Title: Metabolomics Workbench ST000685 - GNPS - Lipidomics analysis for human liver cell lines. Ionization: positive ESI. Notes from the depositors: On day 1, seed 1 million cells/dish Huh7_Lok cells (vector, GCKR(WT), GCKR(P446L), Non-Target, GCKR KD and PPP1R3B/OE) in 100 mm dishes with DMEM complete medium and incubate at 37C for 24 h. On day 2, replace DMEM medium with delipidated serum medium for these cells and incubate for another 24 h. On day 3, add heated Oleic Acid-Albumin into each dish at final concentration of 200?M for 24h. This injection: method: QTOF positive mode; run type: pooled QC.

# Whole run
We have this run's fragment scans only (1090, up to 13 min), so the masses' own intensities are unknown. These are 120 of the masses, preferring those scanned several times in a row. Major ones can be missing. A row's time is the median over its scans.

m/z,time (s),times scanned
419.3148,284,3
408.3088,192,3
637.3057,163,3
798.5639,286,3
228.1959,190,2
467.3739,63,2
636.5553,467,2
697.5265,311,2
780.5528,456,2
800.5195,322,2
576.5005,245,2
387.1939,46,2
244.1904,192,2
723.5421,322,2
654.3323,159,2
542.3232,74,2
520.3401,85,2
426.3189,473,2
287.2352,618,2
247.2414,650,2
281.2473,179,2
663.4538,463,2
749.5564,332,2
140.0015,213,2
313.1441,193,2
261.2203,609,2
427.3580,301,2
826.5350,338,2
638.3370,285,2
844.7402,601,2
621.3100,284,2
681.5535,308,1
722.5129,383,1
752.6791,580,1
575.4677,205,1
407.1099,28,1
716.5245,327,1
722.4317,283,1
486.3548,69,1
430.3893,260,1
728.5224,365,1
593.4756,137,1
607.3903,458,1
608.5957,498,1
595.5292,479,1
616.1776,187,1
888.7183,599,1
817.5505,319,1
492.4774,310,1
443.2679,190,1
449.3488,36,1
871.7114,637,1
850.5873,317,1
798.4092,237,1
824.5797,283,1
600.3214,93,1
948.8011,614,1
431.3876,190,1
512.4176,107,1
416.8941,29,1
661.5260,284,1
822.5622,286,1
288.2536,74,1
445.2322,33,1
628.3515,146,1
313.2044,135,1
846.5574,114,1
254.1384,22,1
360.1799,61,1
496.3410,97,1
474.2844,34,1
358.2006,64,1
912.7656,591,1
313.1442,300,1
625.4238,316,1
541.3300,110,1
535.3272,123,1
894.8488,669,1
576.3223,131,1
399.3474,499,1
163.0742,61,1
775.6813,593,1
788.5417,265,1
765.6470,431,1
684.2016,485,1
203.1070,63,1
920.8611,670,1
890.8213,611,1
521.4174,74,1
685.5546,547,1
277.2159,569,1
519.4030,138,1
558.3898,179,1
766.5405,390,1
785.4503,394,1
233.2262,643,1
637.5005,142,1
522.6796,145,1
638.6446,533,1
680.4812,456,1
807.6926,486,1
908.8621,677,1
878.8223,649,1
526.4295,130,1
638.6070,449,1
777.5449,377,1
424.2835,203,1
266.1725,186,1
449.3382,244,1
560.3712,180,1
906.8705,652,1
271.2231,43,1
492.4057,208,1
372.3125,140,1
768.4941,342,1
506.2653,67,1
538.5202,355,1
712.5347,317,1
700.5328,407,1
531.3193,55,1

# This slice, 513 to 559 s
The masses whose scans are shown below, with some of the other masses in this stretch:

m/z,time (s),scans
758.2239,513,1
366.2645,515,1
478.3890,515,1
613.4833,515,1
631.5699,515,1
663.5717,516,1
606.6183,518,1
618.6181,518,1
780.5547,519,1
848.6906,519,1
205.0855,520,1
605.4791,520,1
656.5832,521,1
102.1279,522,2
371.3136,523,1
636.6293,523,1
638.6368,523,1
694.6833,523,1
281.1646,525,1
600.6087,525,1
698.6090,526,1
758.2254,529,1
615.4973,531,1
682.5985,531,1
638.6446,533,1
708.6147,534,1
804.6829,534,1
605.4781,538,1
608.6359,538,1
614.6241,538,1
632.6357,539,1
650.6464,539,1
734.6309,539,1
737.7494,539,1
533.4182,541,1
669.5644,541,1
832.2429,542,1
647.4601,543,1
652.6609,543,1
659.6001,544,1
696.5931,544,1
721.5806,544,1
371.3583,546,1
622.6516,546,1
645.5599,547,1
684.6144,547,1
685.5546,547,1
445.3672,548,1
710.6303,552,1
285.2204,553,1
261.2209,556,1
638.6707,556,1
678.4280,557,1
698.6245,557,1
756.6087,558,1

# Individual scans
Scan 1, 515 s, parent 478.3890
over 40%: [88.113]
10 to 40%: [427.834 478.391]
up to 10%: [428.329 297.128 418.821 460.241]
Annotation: Best ion formula, uncertain: C29H52NO4+. This scan alone may not settle the call.
Assigned peaks: 478.391: C29H52NO4+ (precursor); 88.113: C5H14N+

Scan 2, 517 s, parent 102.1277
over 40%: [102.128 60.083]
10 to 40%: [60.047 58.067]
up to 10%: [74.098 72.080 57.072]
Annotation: Best ion formula, uncertain: C6H16N+.

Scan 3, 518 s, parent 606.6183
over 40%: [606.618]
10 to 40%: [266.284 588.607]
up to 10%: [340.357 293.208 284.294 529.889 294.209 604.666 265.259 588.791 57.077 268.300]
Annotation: Composition C40H80NO2+; not identified further.
Assigned peaks: 606.618: C40H80NO2+ (precursor); 588.607: C40H78NO+ loss of H2O; 340.357: C22H46NO+; 284.294: C18H38NO+; 266.284: C18H36N+

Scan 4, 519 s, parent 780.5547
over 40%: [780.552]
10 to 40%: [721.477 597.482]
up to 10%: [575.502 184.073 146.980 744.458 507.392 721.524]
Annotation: Tentatively the lipid PC 36:5 (C44H78NO8P, [M+H]+). This scan alone may not settle the call.
Assigned peaks: 780.552: C44H79NO8P+ (precursor); 721.477: C41H70O8P+ loss of C3H9N; 575.502: C37H67O4+; 507.392: C31H56O3P+; 184.073: C5H15NO4P+

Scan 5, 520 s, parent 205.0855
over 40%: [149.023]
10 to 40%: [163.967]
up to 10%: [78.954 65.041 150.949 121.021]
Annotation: Tentatively Monobutyl phthalate, CCCCOC(=O)c1ccccc1C(=O)O or a related isomer (C12H14O4, [M+H-H2O]+).
Candidates for C12H14O4 [M+H-H2O]+, with the chance of each: Monobutyl phthalate, CCCCOC(=O)c1ccccc1C(=O)O: 0.40; not listed: 0.60
Assigned peaks: 149.023: C8H5O3+ loss of C4H8

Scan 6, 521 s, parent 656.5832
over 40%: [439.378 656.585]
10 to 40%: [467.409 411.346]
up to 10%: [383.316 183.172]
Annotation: [M+NH4]+ of TG 36:0, C39H74O6 (rule-based lipid annotation).
Assigned peaks: 656.585: C39H78NO6+ (precursor); 467.409: C29H55O4+ loss of C10H23NO2; 439.378: C27H51O4+; 411.346: C25H47O4+; 383.316: C23H43O4+

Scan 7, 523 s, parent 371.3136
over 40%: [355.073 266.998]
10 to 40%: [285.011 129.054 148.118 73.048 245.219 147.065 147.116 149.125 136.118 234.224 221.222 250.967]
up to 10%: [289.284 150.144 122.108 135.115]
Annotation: Reads as siloxane background ion.

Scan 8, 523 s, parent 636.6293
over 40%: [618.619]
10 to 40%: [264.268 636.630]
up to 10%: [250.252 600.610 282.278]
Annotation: Tentatively the lipid Cer 41:1;O2 (C41H81NO3, [M+H]+).
Assigned peaks: 636.630: C41H82NO3+ (precursor); 618.619: C41H80NO2+ loss of H2O; 600.610: C41H78NO+ loss of 2 H2O; 264.268: C18H34N+; 250.252: C17H32N+

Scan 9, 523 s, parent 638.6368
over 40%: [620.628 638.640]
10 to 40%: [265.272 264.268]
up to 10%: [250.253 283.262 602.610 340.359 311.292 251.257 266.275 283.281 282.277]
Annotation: Best ion formula, uncertain: C41H82NO3+. The selected precursor is its M+2 isotope peak.

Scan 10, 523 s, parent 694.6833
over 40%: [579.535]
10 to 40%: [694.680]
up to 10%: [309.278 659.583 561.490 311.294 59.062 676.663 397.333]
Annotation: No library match. Formula candidates: C43H88N3O3+, score 0.22.

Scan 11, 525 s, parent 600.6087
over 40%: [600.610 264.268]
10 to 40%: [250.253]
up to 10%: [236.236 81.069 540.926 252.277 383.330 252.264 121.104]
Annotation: Comes out with scan 8, and together they fit one molecule, C41H81NO3, as [M+H]+ there and [M+H-2H2O]+ here. Likely the lipid Cer 41:1;O2 (C41H81NO3, [M+H-2H2O]+). This scan alone may not settle the call.
Assigned peaks: 600.610: C41H78NO+ (precursor); 264.268: C18H34N+; 250.253: C17H32N+; 236.236: C16H30N+; 81.069: C6H9+

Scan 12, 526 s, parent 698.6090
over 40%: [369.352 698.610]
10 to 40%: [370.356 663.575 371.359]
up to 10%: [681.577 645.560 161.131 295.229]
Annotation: Likely formula C45H76O4 ([M+NH4]+, ion C45H80NO4+).
Assigned peaks: 698.610: C45H80NO4+ (precursor); 681.577: C45H77O4+ loss of NH3; 369.352: C27H45+

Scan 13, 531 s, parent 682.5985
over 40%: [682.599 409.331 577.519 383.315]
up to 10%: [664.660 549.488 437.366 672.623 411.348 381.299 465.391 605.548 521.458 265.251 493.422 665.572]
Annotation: Level 3: TG 38:1 | C41H76O6 | [M+NH4]+.
Assigned peaks: 682.599: C41H80NO6+ (precursor); 605.548: C39H73O4+ loss of C2H7NO2; 577.519: C37H69O4+ loss of C4H11NO2; 549.488: C35H65O4+ loss of C6H15NO2; 521.458: C33H61O4+ loss of C8H19NO2; 465.391: C29H53O4+; 411.348: C25H47O4+; 409.331: C25H45O4+; 383.315: C23H43O4+; 381.299: C23H41O4+; 265.251: C18H33O+

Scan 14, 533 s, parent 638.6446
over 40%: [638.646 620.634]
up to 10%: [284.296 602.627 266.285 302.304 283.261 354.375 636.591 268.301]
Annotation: Likely the lipid Cer 41:0;O2 (C41H83NO3, [M+H]+).
Assigned peaks: 638.646: C41H84NO3+ (precursor); 620.634: C41H82NO2+ loss of H2O; 302.304: C18H40NO2+; 284.296: C18H38NO+; 283.261: C18H35O2+; 266.285: C18H36N+

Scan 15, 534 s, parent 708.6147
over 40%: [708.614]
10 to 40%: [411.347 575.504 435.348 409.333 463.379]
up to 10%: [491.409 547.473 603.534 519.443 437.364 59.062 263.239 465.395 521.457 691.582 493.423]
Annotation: Composition C43H82NO6+; not identified further. Likely class: Glycerolipids.
Assigned peaks: 708.614: C43H82NO6+ (precursor); 691.582: C43H79O6+ loss of NH3; 603.534: C39H71O4+ loss of C4H11NO2; 547.473: C35H63O4+ loss of C8H19NO2; 521.457: C33H61O4+ loss of C10H21NO2; 519.443: C33H59O4+ loss of C10H23NO2; 493.423: C31H57O4+; 491.409: C31H55O4+; 465.395: C29H53O4+; 463.379: C29H51O4+; 437.364: C27H49O4+; 435.348: C27H47O4+; 411.347: C25H47O4+; 409.333: C25H45O4+

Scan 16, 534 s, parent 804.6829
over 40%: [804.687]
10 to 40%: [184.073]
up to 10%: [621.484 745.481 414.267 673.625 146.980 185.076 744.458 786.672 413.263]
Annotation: Likely formula C46H94NO7P ([M+H]+, ion C46H95NO7P+).
Assigned peaks: 804.687: C46H95NO7P+ (precursor); 786.672: C46H93NO6P+ loss of H2O; 673.625: C41H86O4P+ loss of C5H9NO3; 621.484: C34H70O7P+ loss of C12H25N; 184.073: C5H15NO4P+

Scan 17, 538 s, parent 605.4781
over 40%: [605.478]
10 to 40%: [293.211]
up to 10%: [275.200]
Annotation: Best ion formula, uncertain: C37H65O6+.
Assigned peaks: 605.478: C37H65O6+ (precursor); 293.211: C18H29O3+; 275.200: C18H27O2+

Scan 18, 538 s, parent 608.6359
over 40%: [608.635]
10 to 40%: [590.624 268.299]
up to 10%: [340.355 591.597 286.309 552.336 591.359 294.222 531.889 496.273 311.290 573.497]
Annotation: Likely formula C40H81NO2 ([M+H]+, ion C40H82NO2+).
Assigned peaks: 608.635: C40H82NO2+ (precursor); 590.624: C40H80NO+ loss of H2O; 340.355: C22H46NO+; 286.309: C18H40NO+; 268.299: C18H38N+

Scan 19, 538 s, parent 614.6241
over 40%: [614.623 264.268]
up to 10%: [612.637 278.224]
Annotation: Best ion formula, uncertain: C42H80NO+. This ion alone may not settle the call.
Assigned peaks: 614.623: C42H80NO+ (precursor); 264.268: C18H34N+

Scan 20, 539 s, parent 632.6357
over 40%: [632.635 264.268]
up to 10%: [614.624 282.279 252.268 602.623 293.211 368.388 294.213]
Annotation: Composition C42H82NO2+; not identified further. Likely class: Sphingolipids.
Assigned peaks: 632.635: C42H82NO2+ (precursor); 614.624: C42H80NO+ loss of H2O; 602.623: C41H80NO+ loss of CH2O; 282.279: C18H36NO+; 264.268: C18H34N+; 252.268: C17H34N+

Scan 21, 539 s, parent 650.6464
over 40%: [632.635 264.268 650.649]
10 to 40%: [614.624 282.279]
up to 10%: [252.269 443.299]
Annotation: Lipid: Cer 18:1;O2/24:0 (C42H83NO3, [M+H]+).
Assigned peaks: 650.649: C42H84NO3+ (precursor); 632.635: C42H82NO2+ loss of H2O; 614.624: C42H80NO+ loss of 2 H2O; 282.279: C18H36NO+; 264.268: C18H34N+; 252.269: C17H34N+

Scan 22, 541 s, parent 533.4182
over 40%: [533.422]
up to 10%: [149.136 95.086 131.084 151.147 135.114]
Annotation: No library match. No confident formula. Low-mass fragments fit 151.147 C11H19+, 95.086 C7H11+.

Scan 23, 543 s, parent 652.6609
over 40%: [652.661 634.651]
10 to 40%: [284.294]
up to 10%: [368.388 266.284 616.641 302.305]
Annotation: [M+H]+ of Cer 42:0;O2, C42H85NO3; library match, given at the level the spectrum supports.
Assigned peaks: 652.661: C42H86NO3+ (precursor); 634.651: C42H84NO2+ loss of H2O; 616.641: C42H82NO+ loss of 2 H2O; 368.388: C24H50NO+; 302.305: C18H40NO2+; 284.294: C18H38NO+; 266.284: C18H36N+

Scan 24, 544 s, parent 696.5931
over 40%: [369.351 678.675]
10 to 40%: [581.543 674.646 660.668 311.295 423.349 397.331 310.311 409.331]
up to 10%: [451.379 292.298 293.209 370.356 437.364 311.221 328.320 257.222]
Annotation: Best ion formula, uncertain: C45H78NO4+. The call may need more than this one scan.
Assigned peaks: 451.379: C28H51O4+; 423.349: C29H45NO+•; 409.331: C25H45O4+; 397.331: C24H45O4+; 369.351: C27H45+; 328.320: C20H42NO2+; 311.295: C20H39O2+; 311.221: C18H31O4+; 310.311: C20H40NO+; 293.209: C18H29O3+; 292.298: C20H38N+

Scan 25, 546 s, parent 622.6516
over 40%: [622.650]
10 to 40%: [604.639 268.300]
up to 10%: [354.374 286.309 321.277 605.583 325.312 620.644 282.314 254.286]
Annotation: Likely formula C41H83NO2 ([M+H]+, ion C41H84NO2+).
Candidates for C41H83NO2 [M+H]+, with the chance of each: CCCCCCCCCCCCCCCCCCCCCCC(=O)NC(C)C(O)CCCCCCCCCCCCCCC (in silico): 0.19; not listed: 0.81
Assigned peaks: 622.650: C41H84NO2+ (precursor); 604.639: C41H82NO+ loss of H2O; 354.374: C23H48NO+; 286.309: C18H40NO+; 282.314: C19H40N+; 268.300: C18H38N+

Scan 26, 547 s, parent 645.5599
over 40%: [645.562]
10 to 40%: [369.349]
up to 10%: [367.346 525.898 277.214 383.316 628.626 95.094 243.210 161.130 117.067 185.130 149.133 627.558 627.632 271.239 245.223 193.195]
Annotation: Likely the lipid CE 18:4 (C45H72O2, [M+H]+).
Assigned peaks: 645.562: C45H73O2+ (precursor); 369.349: C27H45+; 277.214: C18H29O2+; 243.210: C18H27+; 193.195: C14H25+; 149.133: C11H17+

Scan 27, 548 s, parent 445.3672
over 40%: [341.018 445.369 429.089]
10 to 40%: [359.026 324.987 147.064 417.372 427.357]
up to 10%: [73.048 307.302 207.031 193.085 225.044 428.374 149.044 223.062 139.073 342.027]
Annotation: Reads as siloxane background ion.

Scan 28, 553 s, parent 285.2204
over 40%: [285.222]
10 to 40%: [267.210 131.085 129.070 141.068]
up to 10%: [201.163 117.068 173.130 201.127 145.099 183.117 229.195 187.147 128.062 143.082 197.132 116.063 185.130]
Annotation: Best ion formula, uncertain: C20H29O+.
Assigned peaks: 285.222: C20H29O+ (precursor); 267.210: C20H27+ loss of H2O; 229.195: C17H25+ loss of C3H4O; 201.163: C15H21+ loss of C5H8O; 201.127: C14H17O+ loss of C6H12; 197.132: C15H17+ loss of C5H12O; 187.147: C14H19+ loss of C6H10O; 183.117: C14H15+ loss of C6H14O; 131.085: C10H11+ loss of C10H18O; 129.070: C10H9+ loss of C10H20O; 128.062: C10H8+•

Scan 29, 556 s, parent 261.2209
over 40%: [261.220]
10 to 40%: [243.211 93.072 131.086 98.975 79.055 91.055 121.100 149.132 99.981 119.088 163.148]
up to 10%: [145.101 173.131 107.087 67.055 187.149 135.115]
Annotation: Tentatively the lipid FA 18:3 (C18H30O2, [M+H-H2O]+).
Assigned peaks: 261.220: C18H29O+ (precursor); 243.211: C18H27+ loss of H2O; 163.148: C12H19+ loss of C6H10O; 149.132: C11H17+ loss of C7H12O; 145.101: C11H13+ loss of C7H16O; 121.100: C9H13+ loss of C9H16O; 91.055: C7H7+ loss of C11H22O; 79.055: C6H7+ loss of C12H22O

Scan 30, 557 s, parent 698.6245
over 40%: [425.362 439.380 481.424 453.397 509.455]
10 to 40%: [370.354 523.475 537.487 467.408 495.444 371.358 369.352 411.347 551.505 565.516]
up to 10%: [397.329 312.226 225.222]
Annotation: Best ion formula, uncertain: C42H84NO6+.
Assigned peaks: 565.516: C36H69O4+ loss of C6H15NO2; 551.505: C35H67O4+ loss of C7H17NO2; 537.487: C34H65O4+ loss of C8H19NO2; 509.455: C32H61O4+ loss of C10H23NO2; 481.424: C30H57O4+; 467.408: C29H55O4+; 425.362: C26H49O4+; 411.347: C25H47O4+; 397.329: C24H45O4+; 369.352: C27H45+; 225.222: C15H29O+

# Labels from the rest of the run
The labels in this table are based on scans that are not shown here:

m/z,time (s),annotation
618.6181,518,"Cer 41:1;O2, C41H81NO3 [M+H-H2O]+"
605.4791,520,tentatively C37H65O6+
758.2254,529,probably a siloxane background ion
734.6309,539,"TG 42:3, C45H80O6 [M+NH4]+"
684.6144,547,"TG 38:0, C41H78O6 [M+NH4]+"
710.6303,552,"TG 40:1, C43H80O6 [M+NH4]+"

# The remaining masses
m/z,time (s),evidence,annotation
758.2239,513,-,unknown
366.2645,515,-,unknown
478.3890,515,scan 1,tentatively C29H52NO4+
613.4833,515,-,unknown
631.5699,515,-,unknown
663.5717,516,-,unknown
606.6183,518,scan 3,C40H80NO2+
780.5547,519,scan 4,"tentatively PC 36:5, C44H78NO8P [M+H]+"
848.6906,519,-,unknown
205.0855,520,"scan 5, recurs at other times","tentatively Monobutyl phthalate or an isomer, C12H14O4 [M+H-H2O]+, usually a lab contaminant (perhaps background, or a peak's tail)"
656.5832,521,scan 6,"TG 36:0, C39H74O6 [M+NH4]+"
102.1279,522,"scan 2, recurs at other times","tentatively C6H16N+ (perhaps background, or a peak's tail)"
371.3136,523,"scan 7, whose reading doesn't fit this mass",unknown
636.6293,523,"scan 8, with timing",probably [M+H]+ of the molecule that gives 600.6087 (likely Cer 41:1;O2)
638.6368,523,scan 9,perhaps an isotope peak of C41H82NO3+
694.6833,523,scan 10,unknown
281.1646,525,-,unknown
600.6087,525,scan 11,"likely Cer 41:1;O2, C41H81NO3 [M+H-2H2O]+"
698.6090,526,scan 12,probably C45H76O4 [M+NH4]+
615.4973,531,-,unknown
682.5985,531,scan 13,"TG 38:1, C41H76O6 [M+NH4]+"
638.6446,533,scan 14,"likely Cer 41:0;O2, C41H83NO3 [M+H]+"
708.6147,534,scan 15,C43H82NO6+
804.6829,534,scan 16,probably C46H94NO7P [M+H]+
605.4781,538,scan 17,tentatively C37H65O6+
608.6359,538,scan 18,probably C40H81NO2 [M+H]+
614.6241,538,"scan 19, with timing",probably [M+H-2H2O]+ of the molecule that gives 650.6464 (Cer 18:1;O2/24:0)
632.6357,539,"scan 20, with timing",probably [M+H-H2O]+ of the molecule that gives 650.6464 (Cer 18:1;O2/24:0)
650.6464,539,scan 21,"Cer 18:1;O2/24:0, C42H83NO3 [M+H]+"
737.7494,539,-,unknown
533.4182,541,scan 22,unknown
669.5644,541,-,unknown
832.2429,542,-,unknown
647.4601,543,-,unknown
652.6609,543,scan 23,"putatively Cer 42:0;O2, C42H85NO3 [M+H]+"
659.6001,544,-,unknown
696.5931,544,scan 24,tentatively C45H78NO4+
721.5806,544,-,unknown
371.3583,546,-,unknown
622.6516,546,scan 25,probably C41H83NO2 [M+H]+
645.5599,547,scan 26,"likely CE 18:4, C45H72O2 [M+H]+"
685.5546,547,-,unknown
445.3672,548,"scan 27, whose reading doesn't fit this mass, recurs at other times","unknown (perhaps background, or a peak's tail)"
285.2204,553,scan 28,tentatively C20H29O+
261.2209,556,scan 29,"tentatively FA 18:3, C18H30O2 [M+H-H2O]+"
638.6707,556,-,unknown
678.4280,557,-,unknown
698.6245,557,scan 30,tentatively C42H84NO6+
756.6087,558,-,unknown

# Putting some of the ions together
- At 525 s, 2 masses probably come from one molecule, likely Cer 41:1;O2 (C41H81NO3): 600.6087 [M+H-2H2O]+ and 636.6293 [M+H]+.
- At 539 s, 3 masses probably come from one molecule, Cer 18:1;O2/24:0 (C42H83NO3): 650.6464 [M+H]+, 632.6357 [M+H-H2O]+ and 614.6241 [M+H-2H2O]+.